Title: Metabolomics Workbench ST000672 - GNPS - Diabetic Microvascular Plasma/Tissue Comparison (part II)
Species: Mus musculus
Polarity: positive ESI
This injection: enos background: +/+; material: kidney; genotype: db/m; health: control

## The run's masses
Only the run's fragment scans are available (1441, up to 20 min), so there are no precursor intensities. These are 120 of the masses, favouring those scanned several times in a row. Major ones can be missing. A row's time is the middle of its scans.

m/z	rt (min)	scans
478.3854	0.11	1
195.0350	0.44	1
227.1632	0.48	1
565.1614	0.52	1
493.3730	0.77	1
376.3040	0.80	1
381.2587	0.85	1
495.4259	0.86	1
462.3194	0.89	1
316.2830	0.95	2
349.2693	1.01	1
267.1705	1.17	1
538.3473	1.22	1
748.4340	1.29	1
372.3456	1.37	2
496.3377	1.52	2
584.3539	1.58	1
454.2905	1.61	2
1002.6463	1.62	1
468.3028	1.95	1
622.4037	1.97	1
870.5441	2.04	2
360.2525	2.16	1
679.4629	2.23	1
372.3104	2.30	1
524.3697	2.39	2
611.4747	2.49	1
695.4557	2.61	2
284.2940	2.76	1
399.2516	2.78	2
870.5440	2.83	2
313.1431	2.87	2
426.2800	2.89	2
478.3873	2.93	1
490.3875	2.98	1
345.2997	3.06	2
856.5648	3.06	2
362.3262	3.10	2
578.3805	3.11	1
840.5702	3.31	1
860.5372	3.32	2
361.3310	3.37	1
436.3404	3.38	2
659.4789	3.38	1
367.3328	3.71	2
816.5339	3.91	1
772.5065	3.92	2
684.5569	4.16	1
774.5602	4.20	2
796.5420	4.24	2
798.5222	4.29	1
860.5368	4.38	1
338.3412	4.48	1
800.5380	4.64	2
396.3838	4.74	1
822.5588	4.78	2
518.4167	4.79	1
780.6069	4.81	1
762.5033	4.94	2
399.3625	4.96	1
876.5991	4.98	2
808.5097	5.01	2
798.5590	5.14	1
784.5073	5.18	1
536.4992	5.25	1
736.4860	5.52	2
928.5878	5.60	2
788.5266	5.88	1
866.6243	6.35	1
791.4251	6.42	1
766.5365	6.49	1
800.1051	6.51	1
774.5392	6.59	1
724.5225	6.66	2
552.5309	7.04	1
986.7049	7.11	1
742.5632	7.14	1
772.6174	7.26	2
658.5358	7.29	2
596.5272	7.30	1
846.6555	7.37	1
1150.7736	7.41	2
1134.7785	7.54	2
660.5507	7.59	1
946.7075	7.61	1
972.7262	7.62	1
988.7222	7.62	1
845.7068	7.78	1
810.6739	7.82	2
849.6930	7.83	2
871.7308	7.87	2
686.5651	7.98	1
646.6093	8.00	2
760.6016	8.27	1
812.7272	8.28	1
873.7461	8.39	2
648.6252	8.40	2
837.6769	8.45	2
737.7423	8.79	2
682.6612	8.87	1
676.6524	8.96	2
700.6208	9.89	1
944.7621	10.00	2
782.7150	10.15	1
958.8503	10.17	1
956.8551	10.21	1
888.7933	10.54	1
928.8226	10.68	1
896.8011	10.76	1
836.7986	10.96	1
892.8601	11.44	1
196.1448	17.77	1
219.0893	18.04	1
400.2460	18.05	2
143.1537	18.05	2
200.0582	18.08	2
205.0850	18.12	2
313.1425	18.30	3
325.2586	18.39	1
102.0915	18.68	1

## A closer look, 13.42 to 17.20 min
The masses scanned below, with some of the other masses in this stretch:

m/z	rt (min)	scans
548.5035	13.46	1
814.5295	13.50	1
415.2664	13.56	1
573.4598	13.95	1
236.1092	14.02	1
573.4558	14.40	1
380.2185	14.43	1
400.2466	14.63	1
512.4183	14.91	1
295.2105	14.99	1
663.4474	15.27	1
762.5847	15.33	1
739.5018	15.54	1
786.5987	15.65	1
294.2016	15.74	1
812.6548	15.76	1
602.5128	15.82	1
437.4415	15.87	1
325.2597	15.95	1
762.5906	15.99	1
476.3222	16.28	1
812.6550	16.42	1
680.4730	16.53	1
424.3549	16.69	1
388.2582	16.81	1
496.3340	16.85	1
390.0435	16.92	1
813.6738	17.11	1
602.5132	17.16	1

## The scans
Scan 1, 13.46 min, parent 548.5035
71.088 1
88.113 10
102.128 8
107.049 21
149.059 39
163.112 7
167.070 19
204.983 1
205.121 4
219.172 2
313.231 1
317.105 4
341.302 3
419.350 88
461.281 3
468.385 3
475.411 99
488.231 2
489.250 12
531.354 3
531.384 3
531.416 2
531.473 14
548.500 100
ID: Likely Irganox 1076, CCCCCCCCCCCCCCCCCCOC(=O)CCc1cc(C(C)(C)C)c(O)c(C(C)(C)C)c1 or a close isomer (C35H62O3, [M+NH4]+). Likely class: Fatty Acyls.
Ranked candidates for C35H62O3 [M+NH4]+: Irganox 1076, CCCCCCCCCCCCCCCCCCOC(=O)CCc1cc(C(C)(C)C)c(O)c(C(C)(C)C)c1 (0.40) | not listed (0.60)
Peaks: 107.049: C7H7O+ | 149.059: C9H9O2+ | 163.112: C11H15O+ | 167.070: C9H11O3+ | 419.350: C27H47O3+ | 475.411: C31H55O3+ (C4H11N lost) | 531.473: C35H63O3+ (NH3 lost) | 548.500: C35H66NO3+ precursor

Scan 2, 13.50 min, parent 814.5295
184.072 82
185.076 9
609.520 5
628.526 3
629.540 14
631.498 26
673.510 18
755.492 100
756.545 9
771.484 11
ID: Ion formula probably C47H77NO8P+.

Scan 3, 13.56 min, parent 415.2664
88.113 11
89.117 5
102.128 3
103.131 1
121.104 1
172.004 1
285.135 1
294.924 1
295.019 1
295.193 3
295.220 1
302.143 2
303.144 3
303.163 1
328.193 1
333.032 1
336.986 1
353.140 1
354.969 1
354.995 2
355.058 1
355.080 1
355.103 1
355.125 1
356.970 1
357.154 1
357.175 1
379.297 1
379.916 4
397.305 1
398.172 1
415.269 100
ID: Low-mass fragments fit 102.128 C6H16N+, 88.113 C5H14N+.

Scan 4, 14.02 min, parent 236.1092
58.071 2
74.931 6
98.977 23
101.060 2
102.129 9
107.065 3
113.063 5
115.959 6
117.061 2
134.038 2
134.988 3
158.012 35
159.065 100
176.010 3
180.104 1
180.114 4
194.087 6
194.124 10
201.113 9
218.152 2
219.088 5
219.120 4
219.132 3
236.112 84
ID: Likely triacetin, CC(=O)OCC(COC(C)=O)OC(C)=O or a close isomer (C9H14O6, [M+NH4]+).
Ranked candidates for C9H14O6 [M+NH4]+: triacetin, CC(=O)OCC(COC(C)=O)OC(C)=O (0.36) | not listed (0.64)
Peaks: 159.065: C7H11O4+ (C2H7NO2 lost) | 219.088: C9H15O6+ (NH3 lost) | 236.112: C9H18NO6+ precursor

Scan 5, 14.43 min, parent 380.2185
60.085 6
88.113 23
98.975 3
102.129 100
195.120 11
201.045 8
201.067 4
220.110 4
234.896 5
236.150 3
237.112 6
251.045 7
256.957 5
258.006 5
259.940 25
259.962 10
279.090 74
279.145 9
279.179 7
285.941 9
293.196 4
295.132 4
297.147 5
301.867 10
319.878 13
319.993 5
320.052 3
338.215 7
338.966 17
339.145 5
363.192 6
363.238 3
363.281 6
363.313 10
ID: Candidate ion formulas, none certain: C16H34N3O5S+ 0.18. Low-mass fragments fit 102.129 C6H16N+, 88.113 C5H14N+.

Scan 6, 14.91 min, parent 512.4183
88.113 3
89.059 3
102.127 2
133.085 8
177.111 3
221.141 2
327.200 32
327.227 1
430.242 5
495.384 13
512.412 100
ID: Low-mass fragments fit 102.127 C6H16N+, 89.059 C4H9O2+, 88.113 C5H14N+.

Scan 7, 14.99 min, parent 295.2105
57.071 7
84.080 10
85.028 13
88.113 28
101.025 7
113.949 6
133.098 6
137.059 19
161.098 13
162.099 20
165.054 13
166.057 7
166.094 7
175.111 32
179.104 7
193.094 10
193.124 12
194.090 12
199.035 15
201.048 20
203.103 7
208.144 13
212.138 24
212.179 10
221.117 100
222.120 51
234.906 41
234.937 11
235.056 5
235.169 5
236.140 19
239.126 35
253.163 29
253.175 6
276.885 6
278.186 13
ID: Neutral losses: NH3 to 278.186, C3H9N to 236.140. Low-mass fragments fit 88.113 C5H14N+, 85.028 C4H5O2+, 84.080 C5H10N+, 57.071 C4H9+.

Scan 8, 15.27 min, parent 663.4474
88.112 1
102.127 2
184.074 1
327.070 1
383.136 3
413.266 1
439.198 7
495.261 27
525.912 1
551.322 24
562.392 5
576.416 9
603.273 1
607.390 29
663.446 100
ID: Tentatively Tris(2,4-di-tert-butylphenyl)phosphate, CC(C)(C)c1ccc(OP(=O)(Oc2ccc(C(C)(C)C)cc2C(C)(C)C)Oc2ccc(C(C)(C)C)cc2C(C)(C)C)c(C(C)(C)C)c1 or a related isomer (C42H63O4P, [M+H]+). Likely class: Organic phosphoric acids and derivatives. A better scan would help confirm this.
Ranked candidates for C42H63O4P [M+H]+: Tris(2,4-di-tert-butylphenyl)phosphate, CC(C)(C)c1ccc(OP(=O)(Oc2ccc(C(C)(C)C)cc2C(C)(C)C)Oc2ccc(C(C)(C)C)cc2C(C)(C)C)c(C(C)(C)C)c1 (0.35) | tris(3,5-ditert-butylphenyl) phosphate, CC(C)(C)c1cc(OP(=O)(Oc2cc(C(C)(C)C)cc(C(C)(C)C)c2)Oc2cc(C(C)(C)C)cc(C(C)(C)C)c2)cc(C(C)(C)C)c1 (0.07) | tris(2,5-ditert-butylphenyl) phosphate, CC(C)(C)c1ccc(C(C)(C)C)c(OP(=O)(Oc2cc(C(C)(C)C)ccc2C(C)(C)C)Oc2cc(C(C)(C)C)ccc2C(C)(C)C)c1 (0.05) | tris(3,4-ditert-butylphenyl) phosphate, CC(C)(C)c1ccc(OP(=O)(Oc2ccc(C(C)(C)C)c(C(C)(C)C)c2)Oc2ccc(C(C)(C)C)c(C(C)(C)C)c2)cc1C(C)(C)C (0.05) | tris(2,3-ditert-butylphenyl) phosphate, CC(C)(C)c1cccc(OP(=O)(Oc2cccc(C(C)(C)C)c2C(C)(C)C)Oc2cccc(C(C)(C)C)c2C(C)(C)C)c1C(C)(C)C (0.04) | not listed (0.44)
Peaks: 439.198: C26H32O4P+ | 495.261: C30H40O4P+ | 607.390: C38H56O4P+ (C4H8 lost) | 663.446: C42H64O4P+ precursor

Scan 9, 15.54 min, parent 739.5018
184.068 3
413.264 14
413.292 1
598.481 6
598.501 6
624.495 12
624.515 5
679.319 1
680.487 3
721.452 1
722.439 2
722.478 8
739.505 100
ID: Candidate ion formulas, none certain: C38H72N2NaO10+ 0.30; C35H71N4O12+ 0.18; C40H71N2O10+ 0.17. Neutral losses: NH3 to 722.478.

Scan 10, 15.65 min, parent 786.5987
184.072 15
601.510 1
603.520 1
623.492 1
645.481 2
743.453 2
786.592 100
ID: PC 36:2, C44H84NO8P, [M+H]+; phosphatidylcholine by its class-specific fragments. Sum composition; the individual chains are not resolved.
Peaks: 645.481: C36H70O7P+ | 786.592: C44H85NO8P+ precursor

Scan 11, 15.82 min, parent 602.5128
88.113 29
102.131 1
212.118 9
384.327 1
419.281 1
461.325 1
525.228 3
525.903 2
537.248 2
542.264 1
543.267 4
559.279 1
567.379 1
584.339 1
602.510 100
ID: Candidate ion formulas, none certain: C38H68NO4+ 0.19. Low-mass fragments fit 88.113 C5H14N+.

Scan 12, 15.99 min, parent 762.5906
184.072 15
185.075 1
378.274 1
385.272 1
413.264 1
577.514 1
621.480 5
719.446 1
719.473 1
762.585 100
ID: PC 34:0, C42H84NO8P, [M+H]+; phosphatidylcholine by its class-specific fragments.
Peaks: 413.264: C19H42O7P+ | 577.514: C37H69O4+ | 621.480: C34H70O7P+

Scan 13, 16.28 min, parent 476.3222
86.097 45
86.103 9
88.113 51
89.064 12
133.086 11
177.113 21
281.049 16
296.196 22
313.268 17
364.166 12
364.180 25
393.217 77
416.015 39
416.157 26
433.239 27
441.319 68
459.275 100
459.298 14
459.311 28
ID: Neutral losses: NH3 to 459.298. Low-mass fragments fit 88.113 C5H14N+, 86.097 C5H12N+.

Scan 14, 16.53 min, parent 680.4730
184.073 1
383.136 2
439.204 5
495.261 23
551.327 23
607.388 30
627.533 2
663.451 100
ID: Likely Tris(2,4-di-tert-butylphenyl)phosphate, CC(C)(C)c1ccc(OP(=O)(Oc2ccc(C(C)(C)C)cc2C(C)(C)C)Oc2ccc(C(C)(C)C)cc2C(C)(C)C)c(C(C)(C)C)c1 or a close isomer (C42H63O4P, [M+NH4]+). Likely class: Organic phosphoric acids and derivatives.
Ranked candidates for C42H63O4P [M+NH4]+: Tris(2,4-di-tert-butylphenyl)phosphate, CC(C)(C)c1ccc(OP(=O)(Oc2ccc(C(C)(C)C)cc2C(C)(C)C)Oc2ccc(C(C)(C)C)cc2C(C)(C)C)c(C(C)(C)C)c1 (0.36) | tris(3,5-ditert-butylphenyl) phosphate, CC(C)(C)c1cc(OP(=O)(Oc2cc(C(C)(C)C)cc(C(C)(C)C)c2)Oc2cc(C(C)(C)C)cc(C(C)(C)C)c2)cc(C(C)(C)C)c1 (0.04) | not listed (0.60)
Peaks: 439.204: C26H32O4P+ | 495.261: C30H40O4P+ | 551.327: C34H48O4P+ | 607.388: C38H56O4P+ (C4H11N lost) | 663.451: C42H64O4P+ (NH3 lost)

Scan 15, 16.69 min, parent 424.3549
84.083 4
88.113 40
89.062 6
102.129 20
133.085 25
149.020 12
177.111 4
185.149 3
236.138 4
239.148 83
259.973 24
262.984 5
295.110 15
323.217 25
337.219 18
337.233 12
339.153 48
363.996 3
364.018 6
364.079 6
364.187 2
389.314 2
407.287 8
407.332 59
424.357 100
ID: Neutral losses: NH3 to 407.332. Low-mass fragments fit 102.129 C6H16N+, 88.113 C5H14N+.

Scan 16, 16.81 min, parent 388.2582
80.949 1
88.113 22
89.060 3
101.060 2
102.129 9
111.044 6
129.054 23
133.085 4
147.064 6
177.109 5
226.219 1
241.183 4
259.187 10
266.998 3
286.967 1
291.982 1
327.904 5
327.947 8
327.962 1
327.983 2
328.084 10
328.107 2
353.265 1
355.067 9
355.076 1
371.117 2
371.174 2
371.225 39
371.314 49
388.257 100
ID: Low-mass fragments fit 102.129 C6H16N+, 89.060 C4H9O2+, 88.113 C5H14N+.

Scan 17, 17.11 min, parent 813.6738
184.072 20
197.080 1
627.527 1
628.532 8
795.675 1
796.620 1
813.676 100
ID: Level 3: SM 42:2;O2 | C47H93N2O6P | [M+H]+. Only the total of carbons and double bonds is known.
Peaks: 795.675: C47H92N2O5P+ (H2O lost) | 813.676: C47H94N2O6P+ precursor

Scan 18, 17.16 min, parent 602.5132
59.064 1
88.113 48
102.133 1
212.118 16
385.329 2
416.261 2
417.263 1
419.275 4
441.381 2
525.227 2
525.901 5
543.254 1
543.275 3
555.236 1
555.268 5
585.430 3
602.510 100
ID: Candidate ion formulas, none certain: C38H68NO4+ 0.14. Low-mass fragments fit 88.113 C5H14N+.

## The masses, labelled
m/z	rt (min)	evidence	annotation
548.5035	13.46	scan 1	likely Irganox 1076 or an isomer, C35H62O3 [M+NH4]+, usually a lab contaminant
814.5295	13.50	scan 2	tentatively C47H77NO8P+
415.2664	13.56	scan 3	unknown
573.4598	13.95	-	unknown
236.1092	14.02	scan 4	likely triacetin or an isomer, C9H14O6 [M+NH4]+
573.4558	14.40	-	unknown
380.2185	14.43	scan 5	unknown
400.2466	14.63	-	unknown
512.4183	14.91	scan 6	unknown
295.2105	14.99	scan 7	unknown
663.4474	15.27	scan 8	tentatively Tris(2,4-di-tert-butylphenyl)phosphate or an isomer, C42H63O4P [M+H]+, usually a lab contaminant
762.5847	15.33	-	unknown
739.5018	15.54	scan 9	unknown
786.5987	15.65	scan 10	PC 36:2, C44H84NO8P [M+H]+
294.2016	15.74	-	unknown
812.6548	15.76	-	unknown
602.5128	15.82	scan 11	unknown
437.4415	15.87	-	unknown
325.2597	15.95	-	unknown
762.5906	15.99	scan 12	PC 34:0, C42H84NO8P [M+H]+
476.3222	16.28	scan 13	unknown
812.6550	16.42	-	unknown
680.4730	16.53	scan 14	likely Tris(2,4-di-tert-butylphenyl)phosphate or an isomer, C42H63O4P [M+NH4]+, usually a lab contaminant
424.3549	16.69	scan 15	unknown
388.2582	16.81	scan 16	unknown
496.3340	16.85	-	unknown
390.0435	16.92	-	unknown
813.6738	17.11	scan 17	SM 42:2;O2, C47H93N2O6P [M+H]+
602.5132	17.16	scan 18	unknown